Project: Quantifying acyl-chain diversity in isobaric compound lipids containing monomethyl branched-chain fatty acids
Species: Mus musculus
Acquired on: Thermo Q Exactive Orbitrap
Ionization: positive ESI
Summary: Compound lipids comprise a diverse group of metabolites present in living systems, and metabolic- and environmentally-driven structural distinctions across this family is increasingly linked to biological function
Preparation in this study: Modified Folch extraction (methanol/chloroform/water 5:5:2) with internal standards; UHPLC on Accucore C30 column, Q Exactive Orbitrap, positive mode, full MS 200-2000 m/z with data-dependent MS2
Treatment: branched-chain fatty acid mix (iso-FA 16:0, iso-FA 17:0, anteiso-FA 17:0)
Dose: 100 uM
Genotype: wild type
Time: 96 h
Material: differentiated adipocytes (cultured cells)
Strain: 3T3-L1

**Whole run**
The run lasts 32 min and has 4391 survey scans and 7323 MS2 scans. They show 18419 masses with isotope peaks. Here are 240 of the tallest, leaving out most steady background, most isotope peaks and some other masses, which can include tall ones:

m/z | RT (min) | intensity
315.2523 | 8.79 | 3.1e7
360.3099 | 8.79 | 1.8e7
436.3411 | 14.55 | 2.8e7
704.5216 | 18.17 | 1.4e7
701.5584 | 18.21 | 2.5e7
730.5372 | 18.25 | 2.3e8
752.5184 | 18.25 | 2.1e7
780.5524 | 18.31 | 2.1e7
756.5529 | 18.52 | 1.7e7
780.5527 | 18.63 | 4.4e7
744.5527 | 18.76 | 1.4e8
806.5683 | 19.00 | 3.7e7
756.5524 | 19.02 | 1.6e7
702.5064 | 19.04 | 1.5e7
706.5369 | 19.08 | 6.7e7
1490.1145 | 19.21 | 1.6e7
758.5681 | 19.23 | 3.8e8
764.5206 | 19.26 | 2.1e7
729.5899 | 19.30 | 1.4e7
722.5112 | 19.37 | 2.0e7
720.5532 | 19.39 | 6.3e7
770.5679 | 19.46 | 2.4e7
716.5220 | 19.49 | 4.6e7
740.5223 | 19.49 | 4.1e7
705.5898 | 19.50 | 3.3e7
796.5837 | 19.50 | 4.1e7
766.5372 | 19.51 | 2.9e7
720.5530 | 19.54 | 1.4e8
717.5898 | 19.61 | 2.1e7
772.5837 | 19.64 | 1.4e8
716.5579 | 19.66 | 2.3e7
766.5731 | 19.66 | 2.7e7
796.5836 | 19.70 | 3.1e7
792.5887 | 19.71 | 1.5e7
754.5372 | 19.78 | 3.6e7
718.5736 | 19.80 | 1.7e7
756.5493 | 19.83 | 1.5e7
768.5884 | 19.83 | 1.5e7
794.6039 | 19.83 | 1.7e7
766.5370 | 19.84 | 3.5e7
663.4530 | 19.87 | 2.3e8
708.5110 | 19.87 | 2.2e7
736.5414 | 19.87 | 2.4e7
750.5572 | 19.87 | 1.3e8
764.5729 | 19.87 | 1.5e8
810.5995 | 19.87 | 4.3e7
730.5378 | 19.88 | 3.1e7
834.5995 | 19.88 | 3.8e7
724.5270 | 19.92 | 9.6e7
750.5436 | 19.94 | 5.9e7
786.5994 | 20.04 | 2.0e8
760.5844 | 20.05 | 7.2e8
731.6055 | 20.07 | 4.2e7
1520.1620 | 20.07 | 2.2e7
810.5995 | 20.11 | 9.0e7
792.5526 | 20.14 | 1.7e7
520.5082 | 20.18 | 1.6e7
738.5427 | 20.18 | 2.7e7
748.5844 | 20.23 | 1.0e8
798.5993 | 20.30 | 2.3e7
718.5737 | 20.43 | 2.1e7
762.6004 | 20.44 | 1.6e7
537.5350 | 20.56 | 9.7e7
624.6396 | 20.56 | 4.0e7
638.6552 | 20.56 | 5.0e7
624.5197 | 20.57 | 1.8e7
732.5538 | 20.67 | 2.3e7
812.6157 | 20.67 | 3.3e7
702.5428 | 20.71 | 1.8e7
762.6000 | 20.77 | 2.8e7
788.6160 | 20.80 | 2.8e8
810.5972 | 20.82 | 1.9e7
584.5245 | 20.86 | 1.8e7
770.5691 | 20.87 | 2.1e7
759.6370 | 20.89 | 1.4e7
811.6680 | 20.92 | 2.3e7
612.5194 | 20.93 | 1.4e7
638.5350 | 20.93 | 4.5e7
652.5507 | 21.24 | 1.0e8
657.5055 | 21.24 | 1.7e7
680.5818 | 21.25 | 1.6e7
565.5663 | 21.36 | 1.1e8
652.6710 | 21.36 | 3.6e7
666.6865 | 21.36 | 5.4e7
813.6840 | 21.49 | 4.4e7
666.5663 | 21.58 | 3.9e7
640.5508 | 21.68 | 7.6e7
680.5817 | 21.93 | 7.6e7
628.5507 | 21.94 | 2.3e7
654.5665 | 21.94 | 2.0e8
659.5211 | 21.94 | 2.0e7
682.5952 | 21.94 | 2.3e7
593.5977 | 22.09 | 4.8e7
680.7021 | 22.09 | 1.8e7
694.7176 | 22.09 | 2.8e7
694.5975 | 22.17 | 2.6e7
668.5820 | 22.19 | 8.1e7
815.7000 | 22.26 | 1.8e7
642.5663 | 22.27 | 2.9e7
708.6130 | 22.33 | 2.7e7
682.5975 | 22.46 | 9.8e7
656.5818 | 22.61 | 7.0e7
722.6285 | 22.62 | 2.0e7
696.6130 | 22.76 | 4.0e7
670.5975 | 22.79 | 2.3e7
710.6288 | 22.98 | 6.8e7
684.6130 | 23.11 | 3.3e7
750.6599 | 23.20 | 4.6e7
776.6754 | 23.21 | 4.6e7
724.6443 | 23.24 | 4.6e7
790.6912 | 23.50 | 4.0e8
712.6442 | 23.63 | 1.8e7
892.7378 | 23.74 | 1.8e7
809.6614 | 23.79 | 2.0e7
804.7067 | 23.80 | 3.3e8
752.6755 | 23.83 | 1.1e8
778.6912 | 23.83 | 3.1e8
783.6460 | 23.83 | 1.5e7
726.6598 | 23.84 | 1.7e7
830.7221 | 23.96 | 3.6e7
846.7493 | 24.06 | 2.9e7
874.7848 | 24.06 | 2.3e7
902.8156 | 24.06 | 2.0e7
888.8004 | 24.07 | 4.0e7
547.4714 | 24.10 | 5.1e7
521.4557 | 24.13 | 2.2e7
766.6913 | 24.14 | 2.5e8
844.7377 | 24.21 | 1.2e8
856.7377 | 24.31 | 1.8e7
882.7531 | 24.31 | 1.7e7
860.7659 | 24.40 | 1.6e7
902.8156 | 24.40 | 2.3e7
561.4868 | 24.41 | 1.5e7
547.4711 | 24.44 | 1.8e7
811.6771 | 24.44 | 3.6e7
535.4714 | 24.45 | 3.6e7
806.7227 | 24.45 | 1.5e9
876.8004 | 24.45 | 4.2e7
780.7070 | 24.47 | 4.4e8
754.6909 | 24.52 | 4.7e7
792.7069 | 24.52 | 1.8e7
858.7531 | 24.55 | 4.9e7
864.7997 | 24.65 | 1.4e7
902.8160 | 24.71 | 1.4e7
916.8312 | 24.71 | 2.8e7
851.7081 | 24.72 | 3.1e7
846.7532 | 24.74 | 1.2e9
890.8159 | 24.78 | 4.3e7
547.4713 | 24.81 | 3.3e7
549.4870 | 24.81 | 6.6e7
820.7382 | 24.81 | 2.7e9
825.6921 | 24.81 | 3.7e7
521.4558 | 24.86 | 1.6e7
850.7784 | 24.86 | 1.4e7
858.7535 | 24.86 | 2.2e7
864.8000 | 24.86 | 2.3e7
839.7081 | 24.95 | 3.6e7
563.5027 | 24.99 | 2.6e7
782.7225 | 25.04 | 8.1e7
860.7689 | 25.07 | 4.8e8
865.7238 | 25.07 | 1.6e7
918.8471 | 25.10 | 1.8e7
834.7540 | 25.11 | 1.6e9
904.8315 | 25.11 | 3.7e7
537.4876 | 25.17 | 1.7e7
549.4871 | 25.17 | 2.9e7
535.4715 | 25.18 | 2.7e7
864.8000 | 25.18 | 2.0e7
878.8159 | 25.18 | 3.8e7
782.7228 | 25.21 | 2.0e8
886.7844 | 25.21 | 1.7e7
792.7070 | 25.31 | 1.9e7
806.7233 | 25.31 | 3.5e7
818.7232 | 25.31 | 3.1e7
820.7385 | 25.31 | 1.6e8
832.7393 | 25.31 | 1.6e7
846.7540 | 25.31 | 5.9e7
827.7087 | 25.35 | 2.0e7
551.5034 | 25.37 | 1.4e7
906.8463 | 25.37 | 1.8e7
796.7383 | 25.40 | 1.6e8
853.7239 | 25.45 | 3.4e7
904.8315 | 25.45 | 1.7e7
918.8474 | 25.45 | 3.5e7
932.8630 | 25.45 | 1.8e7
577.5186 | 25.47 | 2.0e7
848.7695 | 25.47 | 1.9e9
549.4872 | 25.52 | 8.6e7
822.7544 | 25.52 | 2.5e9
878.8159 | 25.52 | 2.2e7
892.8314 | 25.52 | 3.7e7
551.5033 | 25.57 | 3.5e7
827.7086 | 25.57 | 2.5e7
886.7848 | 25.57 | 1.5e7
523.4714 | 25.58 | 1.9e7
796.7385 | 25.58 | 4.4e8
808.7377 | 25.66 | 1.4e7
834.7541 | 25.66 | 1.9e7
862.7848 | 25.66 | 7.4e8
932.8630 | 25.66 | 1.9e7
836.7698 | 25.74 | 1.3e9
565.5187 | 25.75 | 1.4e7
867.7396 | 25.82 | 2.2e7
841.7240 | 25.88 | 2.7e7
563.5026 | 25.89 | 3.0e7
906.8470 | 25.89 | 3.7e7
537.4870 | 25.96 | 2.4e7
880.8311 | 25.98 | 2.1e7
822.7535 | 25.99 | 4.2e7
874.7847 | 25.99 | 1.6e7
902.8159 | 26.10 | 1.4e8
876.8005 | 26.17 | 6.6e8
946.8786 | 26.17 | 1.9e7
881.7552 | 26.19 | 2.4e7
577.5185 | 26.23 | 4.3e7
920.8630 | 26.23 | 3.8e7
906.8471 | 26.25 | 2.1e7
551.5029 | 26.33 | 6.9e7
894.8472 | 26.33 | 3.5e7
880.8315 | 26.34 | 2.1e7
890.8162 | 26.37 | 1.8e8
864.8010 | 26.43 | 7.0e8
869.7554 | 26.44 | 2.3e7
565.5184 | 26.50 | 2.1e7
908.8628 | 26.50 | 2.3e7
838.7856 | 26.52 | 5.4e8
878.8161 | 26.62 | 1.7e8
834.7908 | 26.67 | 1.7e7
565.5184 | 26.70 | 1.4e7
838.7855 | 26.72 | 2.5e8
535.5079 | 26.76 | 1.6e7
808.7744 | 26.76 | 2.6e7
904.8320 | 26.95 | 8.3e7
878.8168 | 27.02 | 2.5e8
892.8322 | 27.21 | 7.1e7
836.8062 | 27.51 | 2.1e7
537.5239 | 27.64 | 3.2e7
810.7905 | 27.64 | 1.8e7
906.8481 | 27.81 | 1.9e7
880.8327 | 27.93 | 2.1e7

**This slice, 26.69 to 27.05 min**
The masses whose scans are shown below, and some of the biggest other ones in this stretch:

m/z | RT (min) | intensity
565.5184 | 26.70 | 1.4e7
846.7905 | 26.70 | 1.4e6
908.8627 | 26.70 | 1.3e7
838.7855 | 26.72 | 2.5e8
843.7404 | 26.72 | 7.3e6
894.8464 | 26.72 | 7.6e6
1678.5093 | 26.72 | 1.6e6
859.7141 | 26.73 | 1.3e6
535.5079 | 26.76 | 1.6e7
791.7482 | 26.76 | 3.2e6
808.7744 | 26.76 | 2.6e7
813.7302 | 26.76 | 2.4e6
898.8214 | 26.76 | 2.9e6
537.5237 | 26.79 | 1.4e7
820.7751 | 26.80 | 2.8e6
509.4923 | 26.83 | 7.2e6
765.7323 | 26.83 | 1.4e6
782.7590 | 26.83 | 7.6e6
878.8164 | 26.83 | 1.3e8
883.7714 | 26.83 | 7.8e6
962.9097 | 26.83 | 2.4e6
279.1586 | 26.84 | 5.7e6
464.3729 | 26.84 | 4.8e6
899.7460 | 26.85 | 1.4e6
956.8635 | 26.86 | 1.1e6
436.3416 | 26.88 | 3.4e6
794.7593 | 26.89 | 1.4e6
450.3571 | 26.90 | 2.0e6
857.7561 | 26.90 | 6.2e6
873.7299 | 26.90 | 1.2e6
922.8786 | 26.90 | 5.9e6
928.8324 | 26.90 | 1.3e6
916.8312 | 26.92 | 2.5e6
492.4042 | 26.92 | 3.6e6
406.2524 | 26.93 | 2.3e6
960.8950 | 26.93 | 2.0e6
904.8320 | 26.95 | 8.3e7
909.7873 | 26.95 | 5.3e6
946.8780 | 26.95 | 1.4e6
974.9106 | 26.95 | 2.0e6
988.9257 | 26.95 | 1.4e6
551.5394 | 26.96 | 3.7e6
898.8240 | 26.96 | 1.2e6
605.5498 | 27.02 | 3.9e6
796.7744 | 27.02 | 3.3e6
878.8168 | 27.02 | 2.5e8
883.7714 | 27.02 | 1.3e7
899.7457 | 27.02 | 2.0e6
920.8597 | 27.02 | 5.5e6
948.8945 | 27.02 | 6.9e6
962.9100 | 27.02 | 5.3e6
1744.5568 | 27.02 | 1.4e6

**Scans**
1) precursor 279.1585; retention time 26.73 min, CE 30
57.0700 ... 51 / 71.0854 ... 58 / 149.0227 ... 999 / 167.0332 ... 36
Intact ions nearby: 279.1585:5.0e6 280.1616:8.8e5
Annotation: [M+H]+ of C16H22O4; best candidate, uncertain: MEHP, CCCCC(CC)COC(=O)c1ccccc1C(=O)O. Estimated probability 0.66. Class: Benzene and substituted derivatives.
Assigned peaks:
  57.0700 C4H9+
  71.0854 C5H11+
  149.0227 C8H5O3+
Structure candidates for C16H22O4 [M+H]+, most likely first:
  MEHP, CCCCC(CC)COC(=O)c1ccccc1C(=O)O 66%
  Octyl hydrogen phthalate, CCCCCCCCOC(=O)c1ccccc1C(=O)O 4%
  other 30%

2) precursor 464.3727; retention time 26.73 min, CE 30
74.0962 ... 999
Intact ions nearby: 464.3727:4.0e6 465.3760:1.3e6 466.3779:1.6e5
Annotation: Tentative composition C28H50NO4+. Estimated probability 0.78.
Assigned peaks:
  74.0962 C4H12N+

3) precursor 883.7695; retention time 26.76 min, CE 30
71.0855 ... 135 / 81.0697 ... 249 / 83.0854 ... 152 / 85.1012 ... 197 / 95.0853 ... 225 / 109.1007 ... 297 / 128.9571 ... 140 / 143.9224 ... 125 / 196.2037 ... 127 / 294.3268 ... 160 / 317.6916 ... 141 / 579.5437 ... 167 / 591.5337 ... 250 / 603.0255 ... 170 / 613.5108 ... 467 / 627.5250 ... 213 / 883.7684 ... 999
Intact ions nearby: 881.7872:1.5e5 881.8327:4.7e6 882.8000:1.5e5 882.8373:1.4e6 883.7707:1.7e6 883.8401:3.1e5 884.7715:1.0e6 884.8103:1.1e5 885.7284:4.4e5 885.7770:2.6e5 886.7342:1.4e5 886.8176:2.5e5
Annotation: Ion formula C55H104NaO6+; adduct and structure open. Estimated probability 0.93. Class: Glycerolipids. This scan alone may not settle the call.
Assigned peaks:
  71.0855 C5H11+
  81.0697 C6H9+
  83.0854 C6H11+
  85.1012 C6H13+
  95.0853 C7H11+
  109.1007 C8H13+
  591.5337 C38H71O4+
  883.7684 C55H104NaO6+ precursor

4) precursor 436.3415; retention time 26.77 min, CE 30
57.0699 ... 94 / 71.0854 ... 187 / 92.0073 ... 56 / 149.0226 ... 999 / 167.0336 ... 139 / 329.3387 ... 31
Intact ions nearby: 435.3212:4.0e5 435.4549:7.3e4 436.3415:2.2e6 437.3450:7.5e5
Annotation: Likely formula C26H42O4 ([M+NH4]+, ion C26H46NO4+). Estimated probability 0.92. Class: Benzene and substituted derivatives.
Assigned peaks:
  57.0699 C4H9+
  71.0854 C5H11+
  149.0226 C8H5O3+
  167.0336 C8H7O4+
Structure candidates for C26H42O4 [M+NH4]+, most likely first:
  Dinonyl phthalate, CCCCCCCCCOC(=O)c1ccccc1C(=O)OCCCCCCCCC 11%
  Octyl decyl phthalate, CCCCCCCCCCOC(=O)c1ccccc1C(=O)OCCCCCCCC 5%
  1-O-heptyl 2-O-undecyl benzene-1,2-dicarboxylate, CCCCCCCCCCCOC(=O)c1ccccc1C(=O)OCCCCCCC 4%
  bis(2-ethylheptyl) benzene-1,2-dicarboxylate, CCCCCC(CC)COC(=O)c1ccccc1C(=O)OCC(CC)CCCCC 3%
  other 77%

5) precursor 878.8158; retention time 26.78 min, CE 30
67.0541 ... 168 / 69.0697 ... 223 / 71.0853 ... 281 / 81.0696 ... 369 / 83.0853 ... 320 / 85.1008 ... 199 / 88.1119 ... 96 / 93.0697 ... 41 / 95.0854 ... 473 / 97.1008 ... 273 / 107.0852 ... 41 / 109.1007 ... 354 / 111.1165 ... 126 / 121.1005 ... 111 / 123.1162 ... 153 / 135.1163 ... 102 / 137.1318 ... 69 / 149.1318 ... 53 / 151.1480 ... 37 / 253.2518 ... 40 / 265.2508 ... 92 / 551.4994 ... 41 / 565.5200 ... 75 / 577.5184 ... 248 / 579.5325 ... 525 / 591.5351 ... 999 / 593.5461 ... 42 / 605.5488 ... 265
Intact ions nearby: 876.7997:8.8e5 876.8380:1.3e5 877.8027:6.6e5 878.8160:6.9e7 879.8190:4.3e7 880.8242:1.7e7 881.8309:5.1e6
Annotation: Elutes with scan 3, and together they fit one molecule, C55H104O6, as [M+Na]+ there and [M+NH4]+ here. Lipid: TG 52:1 (C55H104O6, [M+NH4]+).
Assigned peaks:
  67.0541 C5H7+
  69.0697 C5H9+
  71.0853 C5H11+
  81.0696 C6H9+
  83.0853 C6H11+
  85.1008 C6H13+
  88.1119 C5H14N+
  93.0697 C7H9+
  95.0854 C7H11+
  97.1008 C7H13+
  107.0852 C8H11+
  109.1007 C8H13+
  111.1165 C8H15+
  121.1005 C9H13+
  123.1162 C9H15+
  135.1163 C10H15+
  137.1318 C10H17+
  149.1318 C11H17+
  577.5184 C37H69O4+
  579.5325 C37H71O4+
  591.5351 C38H71O4+
  605.5488 C39H73O4+

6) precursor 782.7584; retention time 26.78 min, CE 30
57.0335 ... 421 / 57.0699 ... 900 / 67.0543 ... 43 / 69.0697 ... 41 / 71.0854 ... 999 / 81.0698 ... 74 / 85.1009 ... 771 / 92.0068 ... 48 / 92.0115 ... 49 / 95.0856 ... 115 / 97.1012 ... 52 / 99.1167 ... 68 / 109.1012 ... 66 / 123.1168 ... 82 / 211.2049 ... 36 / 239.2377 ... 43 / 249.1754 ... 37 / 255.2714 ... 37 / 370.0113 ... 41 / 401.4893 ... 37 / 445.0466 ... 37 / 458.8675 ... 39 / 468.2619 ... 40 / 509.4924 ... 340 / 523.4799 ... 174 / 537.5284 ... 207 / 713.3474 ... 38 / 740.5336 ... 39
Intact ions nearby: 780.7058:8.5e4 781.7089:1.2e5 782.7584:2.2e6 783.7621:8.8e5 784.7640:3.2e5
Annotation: Likely formula C49H96O5 ([M+NH4]+, ion C49H100NO5+). Estimated probability 0.97. Class: Glycerolipids.
Assigned peaks:
  57.0335 C3H5O+
  57.0699 C4H9+
  67.0543 C5H7+
  69.0697 C5H9+
  71.0854 C5H11+
  81.0698 C6H9+
  85.1009 C6H13+
  95.0856 C7H11+
  97.1012 C7H13+
  99.1167 C7H15+
  109.1012 C8H13+
  123.1168 C9H15+
  509.4924 C33H65O3+

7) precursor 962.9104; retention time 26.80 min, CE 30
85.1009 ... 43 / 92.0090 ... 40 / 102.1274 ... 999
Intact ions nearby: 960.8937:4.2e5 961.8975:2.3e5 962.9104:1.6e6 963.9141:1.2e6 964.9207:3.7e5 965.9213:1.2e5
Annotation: Tentative composition C61H120NO6+. Estimated probability 0.85.
Assigned peaks:
  85.1009 C6H13+

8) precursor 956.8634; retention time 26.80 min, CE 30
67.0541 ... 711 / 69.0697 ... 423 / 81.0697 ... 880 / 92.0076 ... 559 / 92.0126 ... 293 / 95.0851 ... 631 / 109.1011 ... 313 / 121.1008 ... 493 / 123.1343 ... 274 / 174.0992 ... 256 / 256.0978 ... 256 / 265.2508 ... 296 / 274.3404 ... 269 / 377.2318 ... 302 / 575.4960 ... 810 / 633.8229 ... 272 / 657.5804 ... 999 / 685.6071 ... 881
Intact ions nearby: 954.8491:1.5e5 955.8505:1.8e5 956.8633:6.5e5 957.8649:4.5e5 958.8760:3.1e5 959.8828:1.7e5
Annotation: Ion formula C61H114NO6+; adduct and structure open. Estimated probability 1.00. Class: Glycerolipids.
Assigned peaks:
  67.0541 C5H7+
  69.0697 C5H9+
  81.0697 C6H9+
  95.0851 C7H11+
  109.1011 C8H13+
  121.1008 C9H13+
  377.2318 C22H33O5+
  657.5804 C43H77O4+

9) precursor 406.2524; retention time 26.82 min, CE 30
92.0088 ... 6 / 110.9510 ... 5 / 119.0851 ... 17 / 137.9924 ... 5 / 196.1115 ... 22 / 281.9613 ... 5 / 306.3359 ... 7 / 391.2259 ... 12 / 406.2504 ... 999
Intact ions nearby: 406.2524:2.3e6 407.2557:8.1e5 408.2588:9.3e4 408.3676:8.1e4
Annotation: Ion formula C30H32N+; adduct and structure open. This scan alone may not settle the call.

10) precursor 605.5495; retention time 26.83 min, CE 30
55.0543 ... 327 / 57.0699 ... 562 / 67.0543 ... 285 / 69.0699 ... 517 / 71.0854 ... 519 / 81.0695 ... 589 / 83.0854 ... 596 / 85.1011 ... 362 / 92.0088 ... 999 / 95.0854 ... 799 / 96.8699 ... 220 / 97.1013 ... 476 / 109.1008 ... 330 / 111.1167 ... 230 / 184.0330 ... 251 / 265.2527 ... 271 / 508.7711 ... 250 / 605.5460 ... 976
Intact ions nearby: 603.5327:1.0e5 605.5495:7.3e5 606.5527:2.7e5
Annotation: Ion formula C39H73O4+; adduct and structure open. Estimated probability 0.99. Class: Glycerolipids.
Assigned peaks:
  55.0543 C4H7+
  57.0699 C4H9+
  67.0543 C5H7+
  69.0699 C5H9+
  71.0854 C5H11+
  81.0695 C6H9+
  83.0854 C6H11+
  85.1011 C6H13+
  95.0854 C7H11+
  97.1013 C7H13+
  109.1008 C8H13+
  111.1167 C8H15+
  265.2527 C18H33O+
  605.5460 C39H73O4+ precursor

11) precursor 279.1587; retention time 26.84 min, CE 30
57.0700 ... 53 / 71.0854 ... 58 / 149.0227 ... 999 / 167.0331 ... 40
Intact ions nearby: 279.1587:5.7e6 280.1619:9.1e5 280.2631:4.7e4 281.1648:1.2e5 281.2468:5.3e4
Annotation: [M+H]+ of C16H22O4; best candidate, uncertain: MEHP, CCCCC(CC)COC(=O)c1ccccc1C(=O)O. Estimated probability 0.67. Class: Benzene and substituted derivatives.
Assigned peaks:
  57.0700 C4H9+
  71.0854 C5H11+
  149.0227 C8H5O3+
  167.0331 C8H7O4+
Structure candidates for C16H22O4 [M+H]+, most likely first:
  MEHP, CCCCC(CC)COC(=O)c1ccccc1C(=O)O 67%
  Octyl hydrogen phthalate, CCCCCCCCOC(=O)c1ccccc1C(=O)O 4%
  other 29%

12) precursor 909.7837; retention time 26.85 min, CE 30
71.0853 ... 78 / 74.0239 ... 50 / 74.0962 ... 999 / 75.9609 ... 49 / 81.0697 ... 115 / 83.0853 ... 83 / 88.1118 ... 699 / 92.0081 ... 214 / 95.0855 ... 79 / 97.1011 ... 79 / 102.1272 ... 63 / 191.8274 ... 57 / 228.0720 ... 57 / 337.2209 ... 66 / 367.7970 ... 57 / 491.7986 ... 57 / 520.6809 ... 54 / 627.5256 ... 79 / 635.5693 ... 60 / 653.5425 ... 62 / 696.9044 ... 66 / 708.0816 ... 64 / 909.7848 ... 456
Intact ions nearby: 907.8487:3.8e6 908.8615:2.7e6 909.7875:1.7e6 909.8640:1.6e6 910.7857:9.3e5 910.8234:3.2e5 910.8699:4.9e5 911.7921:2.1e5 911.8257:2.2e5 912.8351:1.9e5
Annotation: Ion formula C57H106NaO6+; adduct and structure open. This ion alone may not settle the call. Much of the strong signal is not assigned to this ion.

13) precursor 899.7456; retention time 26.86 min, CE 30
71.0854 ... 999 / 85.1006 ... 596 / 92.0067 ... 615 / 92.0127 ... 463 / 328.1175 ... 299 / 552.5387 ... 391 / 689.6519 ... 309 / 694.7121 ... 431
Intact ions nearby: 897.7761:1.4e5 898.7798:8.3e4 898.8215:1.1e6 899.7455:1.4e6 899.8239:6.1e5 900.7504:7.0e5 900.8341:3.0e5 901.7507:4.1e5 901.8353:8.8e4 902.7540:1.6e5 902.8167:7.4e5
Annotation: Elutes with scan 5, and the two masses fit one molecule, C55H104O6, as [M+NH4]+ there and [M+K]+ here. The ion is then C55H104KO6+.

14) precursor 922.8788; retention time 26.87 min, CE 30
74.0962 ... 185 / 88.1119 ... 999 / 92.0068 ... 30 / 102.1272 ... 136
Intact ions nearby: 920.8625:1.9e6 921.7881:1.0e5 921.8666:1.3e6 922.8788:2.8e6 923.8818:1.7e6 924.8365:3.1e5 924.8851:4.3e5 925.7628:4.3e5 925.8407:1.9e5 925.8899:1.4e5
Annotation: Tentative composition C58H116NO6+. Estimated probability 0.83.

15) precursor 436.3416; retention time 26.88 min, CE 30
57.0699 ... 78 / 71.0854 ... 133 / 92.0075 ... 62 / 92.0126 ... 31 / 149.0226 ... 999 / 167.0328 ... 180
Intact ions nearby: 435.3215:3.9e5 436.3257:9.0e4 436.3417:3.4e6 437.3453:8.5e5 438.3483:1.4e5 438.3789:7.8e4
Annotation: Likely formula C26H42O4 ([M+NH4]+, ion C26H46NO4+). Estimated probability 0.92. Class: Benzene and substituted derivatives.
Assigned peaks:
  57.0699 C4H9+
  71.0854 C5H11+
  149.0226 C8H5O3+
  167.0328 C8H7O4+
Structure candidates for C26H42O4 [M+NH4]+, most likely first:
  Dinonyl phthalate, CCCCCCCCCOC(=O)c1ccccc1C(=O)OCCCCCCCCC 11%
  Octyl decyl phthalate, CCCCCCCCCCOC(=O)c1ccccc1C(=O)OCCCCCCCC 5%
  1-O-heptyl 2-O-undecyl benzene-1,2-dicarboxylate, CCCCCCCCCCCOC(=O)c1ccccc1C(=O)OCCCCCCC 4%
  bis(2-ethylheptyl) benzene-1,2-dicarboxylate, CCCCCC(CC)COC(=O)c1ccccc1C(=O)OCC(CC)CCCCC 3%
  other 77%

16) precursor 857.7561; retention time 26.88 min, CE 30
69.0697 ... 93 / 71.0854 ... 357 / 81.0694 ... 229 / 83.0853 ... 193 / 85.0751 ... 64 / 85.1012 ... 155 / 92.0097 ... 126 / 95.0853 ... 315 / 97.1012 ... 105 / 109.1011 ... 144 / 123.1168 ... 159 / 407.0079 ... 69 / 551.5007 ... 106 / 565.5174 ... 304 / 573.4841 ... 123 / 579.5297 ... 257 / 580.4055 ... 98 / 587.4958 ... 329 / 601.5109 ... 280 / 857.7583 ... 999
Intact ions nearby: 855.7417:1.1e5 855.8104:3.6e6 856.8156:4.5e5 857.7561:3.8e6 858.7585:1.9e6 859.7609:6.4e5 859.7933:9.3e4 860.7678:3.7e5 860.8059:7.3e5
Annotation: Tentative composition C53H102NaO6+.
Assigned peaks:
  69.0697 C5H9+
  71.0854 C5H11+
  81.0694 C6H9+
  83.0853 C6H11+
  85.1012 C6H13+
  95.0853 C7H11+
  97.1012 C7H13+
  109.1011 C8H13+
  123.1168 C9H15+
  565.5174 C36H69O4+
  573.4841 C35H66NaO4+
  579.5297 C35H72NaO4+
  857.7583 C53H102NaO6+ precursor

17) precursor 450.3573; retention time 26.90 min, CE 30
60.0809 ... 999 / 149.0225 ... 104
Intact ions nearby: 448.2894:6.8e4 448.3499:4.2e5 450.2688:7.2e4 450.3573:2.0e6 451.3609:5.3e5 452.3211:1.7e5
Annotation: Ion formula C27H48NO4+; adduct and structure open. This scan alone may not settle the call. Estimated probability 0.95.
Assigned peaks:
  60.0809 C3H10N+
  149.0225 C8H5O3+

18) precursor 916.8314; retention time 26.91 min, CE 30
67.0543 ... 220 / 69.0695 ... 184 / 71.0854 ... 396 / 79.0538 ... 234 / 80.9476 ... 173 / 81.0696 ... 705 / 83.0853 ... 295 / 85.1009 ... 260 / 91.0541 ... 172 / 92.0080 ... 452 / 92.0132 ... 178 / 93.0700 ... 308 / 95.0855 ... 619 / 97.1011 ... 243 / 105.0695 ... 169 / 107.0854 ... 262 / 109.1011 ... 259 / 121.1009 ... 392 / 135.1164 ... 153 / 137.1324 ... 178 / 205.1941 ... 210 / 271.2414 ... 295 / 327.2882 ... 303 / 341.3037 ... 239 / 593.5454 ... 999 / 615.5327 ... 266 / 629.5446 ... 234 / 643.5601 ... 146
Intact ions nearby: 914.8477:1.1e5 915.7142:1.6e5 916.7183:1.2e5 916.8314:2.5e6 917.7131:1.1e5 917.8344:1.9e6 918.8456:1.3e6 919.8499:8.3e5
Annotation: Ion formula C58H110NO6+; adduct and structure open. Estimated probability 0.98. Class: Glycerolipids.
Assigned peaks:
  67.0543 C5H7+
  69.0695 C5H9+
  71.0854 C5H11+
  79.0538 C6H7+
  81.0696 C6H9+
  83.0853 C6H11+
  85.1009 C6H13+
  91.0541 C7H7+
  93.0700 C7H9+
  95.0855 C7H11+
  97.1011 C7H13+
  105.0695 C8H9+
  107.0854 C8H11+
  109.1011 C8H13+
  121.1009 C9H13+
  135.1164 C10H15+
  137.1324 C10H17+
  205.1941 C15H25+
  271.2414 C20H31+
  327.2882 C20H39O3+
  341.3037 C21H41O3+
  615.5327 C40H71O4+

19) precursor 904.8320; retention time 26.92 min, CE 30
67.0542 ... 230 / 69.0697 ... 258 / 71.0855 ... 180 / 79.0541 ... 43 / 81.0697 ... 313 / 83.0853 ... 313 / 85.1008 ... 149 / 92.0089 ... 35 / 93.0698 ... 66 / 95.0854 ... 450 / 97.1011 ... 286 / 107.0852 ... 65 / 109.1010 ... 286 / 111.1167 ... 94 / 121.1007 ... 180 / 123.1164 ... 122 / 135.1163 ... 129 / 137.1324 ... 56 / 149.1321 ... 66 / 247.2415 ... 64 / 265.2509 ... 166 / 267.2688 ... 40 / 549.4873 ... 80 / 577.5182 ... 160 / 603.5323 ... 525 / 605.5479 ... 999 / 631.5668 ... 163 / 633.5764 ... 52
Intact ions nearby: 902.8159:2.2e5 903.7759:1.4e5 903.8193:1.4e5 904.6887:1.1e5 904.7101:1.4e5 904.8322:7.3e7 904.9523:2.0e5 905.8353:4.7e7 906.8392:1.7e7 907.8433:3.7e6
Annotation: Level 3: TG 54:2 | C57H106O6 | [M+NH4]+.
Assigned peaks:
  67.0542 C5H7+
  69.0697 C5H9+
  71.0855 C5H11+
  79.0541 C6H7+
  81.0697 C6H9+
  83.0853 C6H11+
  85.1008 C6H13+
  93.0698 C7H9+
  95.0854 C7H11+
  97.1011 C7H13+
  107.0852 C8H11+
  109.1010 C8H13+
  111.1167 C8H15+
  121.1007 C9H13+
  123.1164 C9H15+
  135.1163 C10H15+
  137.1324 C10H17+
  149.1321 C11H17+
  247.2415 C18H31+
  549.4873 C35H65O4+
  577.5182 C37H69O4+
  603.5323 C39H71O4+
  605.5479 C39H73O4+

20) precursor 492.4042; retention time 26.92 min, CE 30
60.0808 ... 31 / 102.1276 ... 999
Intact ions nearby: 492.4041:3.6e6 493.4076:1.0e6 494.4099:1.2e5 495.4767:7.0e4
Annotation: Tentative composition C30H54NO4+. Estimated probability 0.81.

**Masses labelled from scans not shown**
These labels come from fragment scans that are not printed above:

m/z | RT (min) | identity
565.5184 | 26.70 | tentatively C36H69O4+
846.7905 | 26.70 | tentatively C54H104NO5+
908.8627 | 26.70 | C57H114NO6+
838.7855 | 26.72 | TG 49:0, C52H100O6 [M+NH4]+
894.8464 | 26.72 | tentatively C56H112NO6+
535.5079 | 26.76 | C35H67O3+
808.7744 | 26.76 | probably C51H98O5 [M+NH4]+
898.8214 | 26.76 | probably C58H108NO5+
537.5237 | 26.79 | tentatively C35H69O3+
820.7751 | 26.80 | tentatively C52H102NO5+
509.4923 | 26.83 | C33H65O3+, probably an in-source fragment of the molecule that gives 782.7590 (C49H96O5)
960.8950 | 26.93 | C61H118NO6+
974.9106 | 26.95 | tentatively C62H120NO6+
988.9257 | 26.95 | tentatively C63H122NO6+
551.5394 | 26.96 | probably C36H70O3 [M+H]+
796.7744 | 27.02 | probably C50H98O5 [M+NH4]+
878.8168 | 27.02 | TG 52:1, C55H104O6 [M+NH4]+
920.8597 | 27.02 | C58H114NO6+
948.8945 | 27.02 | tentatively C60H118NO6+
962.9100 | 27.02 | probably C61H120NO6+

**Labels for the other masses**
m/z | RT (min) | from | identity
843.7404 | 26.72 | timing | probably [M+Na]+ of the molecule that gives 838.7855 (TG 49:0)
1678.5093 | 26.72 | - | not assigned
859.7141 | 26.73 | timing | probably [M+K]+ of the molecule that gives 838.7855 (TG 49:0)
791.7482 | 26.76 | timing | probably [M+H]+ of the molecule that gives 808.7744 (C51H98O5)
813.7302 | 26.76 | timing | probably [M+Na]+ of the molecule that gives 808.7744 (C51H98O5)
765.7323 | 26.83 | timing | probably [M+H]+ of the molecule that gives 782.7590 (C49H96O5)
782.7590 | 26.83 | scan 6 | probably C49H96O5 [M+NH4]+
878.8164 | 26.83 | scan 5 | TG 52:1, C55H104O6 [M+NH4]+
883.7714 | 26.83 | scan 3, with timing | probably [M+Na]+ of the molecule that gives 878.8164 (TG 52:1)
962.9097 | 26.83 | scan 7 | tentatively C61H120NO6+
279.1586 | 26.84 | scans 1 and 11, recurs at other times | tentatively MEHP, C16H22O4 [M+H]+, usually a lab contaminant (perhaps background, or a peak's tail)
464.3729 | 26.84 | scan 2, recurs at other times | tentatively C28H50NO4+ (perhaps background, or a peak's tail)
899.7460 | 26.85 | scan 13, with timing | probably [M+K]+ of the molecule that gives 878.8164 (TG 52:1)
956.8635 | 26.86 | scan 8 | C61H114NO6+
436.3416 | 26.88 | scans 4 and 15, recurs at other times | probably C26H42O4 [M+NH4]+ (perhaps background, or a peak's tail)
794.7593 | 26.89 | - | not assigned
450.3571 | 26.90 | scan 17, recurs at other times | probably C27H48NO4+ (perhaps background, or a peak's tail)
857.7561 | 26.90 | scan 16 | tentatively C53H102NaO6+
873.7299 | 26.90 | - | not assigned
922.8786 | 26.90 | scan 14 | tentatively C58H116NO6+
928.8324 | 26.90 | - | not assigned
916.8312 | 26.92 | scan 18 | C58H110NO6+
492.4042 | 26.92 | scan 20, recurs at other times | tentatively C30H54NO4+ (perhaps background, or a peak's tail)
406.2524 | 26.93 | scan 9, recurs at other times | probably C30H32N+ (perhaps background, or a peak's tail)
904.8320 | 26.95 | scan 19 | TG 54:2, C57H106O6 [M+NH4]+
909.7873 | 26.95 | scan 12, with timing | probably [M+Na]+ of the molecule that gives 904.8320 (TG 54:2)
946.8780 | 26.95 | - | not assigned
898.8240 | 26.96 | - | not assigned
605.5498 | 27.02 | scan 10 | C39H73O4+
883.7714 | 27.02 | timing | probably [M+Na]+ of the molecule that gives 878.8168 (TG 52:1)
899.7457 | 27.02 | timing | probably [M+K]+ of the molecule that gives 878.8168 (TG 52:1)
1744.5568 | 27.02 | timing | probably [2M+Na]+ of the molecule that gives 878.8168 (TG 52:1)

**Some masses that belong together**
- At 26.72 min, 3 masses probably come from one molecule, TG 49:0 (C52H100O6): 838.7855 [M+NH4]+, 843.7404 [M+Na]+ and 859.7141 [M+K]+.
- At 26.76 min, 3 masses probably come from one molecule, C51H98O5: 808.7744 [M+NH4]+, 791.7482 [M+H]+ and 813.7302 [M+Na]+.
- At 26.83 min, 3 masses probably come from one molecule, TG 52:1 (C55H104O6): 878.8164 [M+NH4]+, 883.7714 [M+Na]+ and 899.7460 [M+K]+.
- At 26.83 min, 3 masses probably come from one molecule, C49H96O5: 782.7590 [M+NH4]+, 765.7323 [M+H]+ and 509.4923 fragment.
- At 26.95 min, 2 masses probably come from one molecule, TG 54:2 (C57H106O6): 904.8320 [M+NH4]+ and 909.7873 [M+Na]+.
- At 27.02 min, 4 masses probably come from one molecule, TG 52:1 (C55H104O6): 878.8168 [M+NH4]+, 883.7714 [M+Na]+, 899.7457 [M+K]+ and 1744.5568 [2M+Na]+.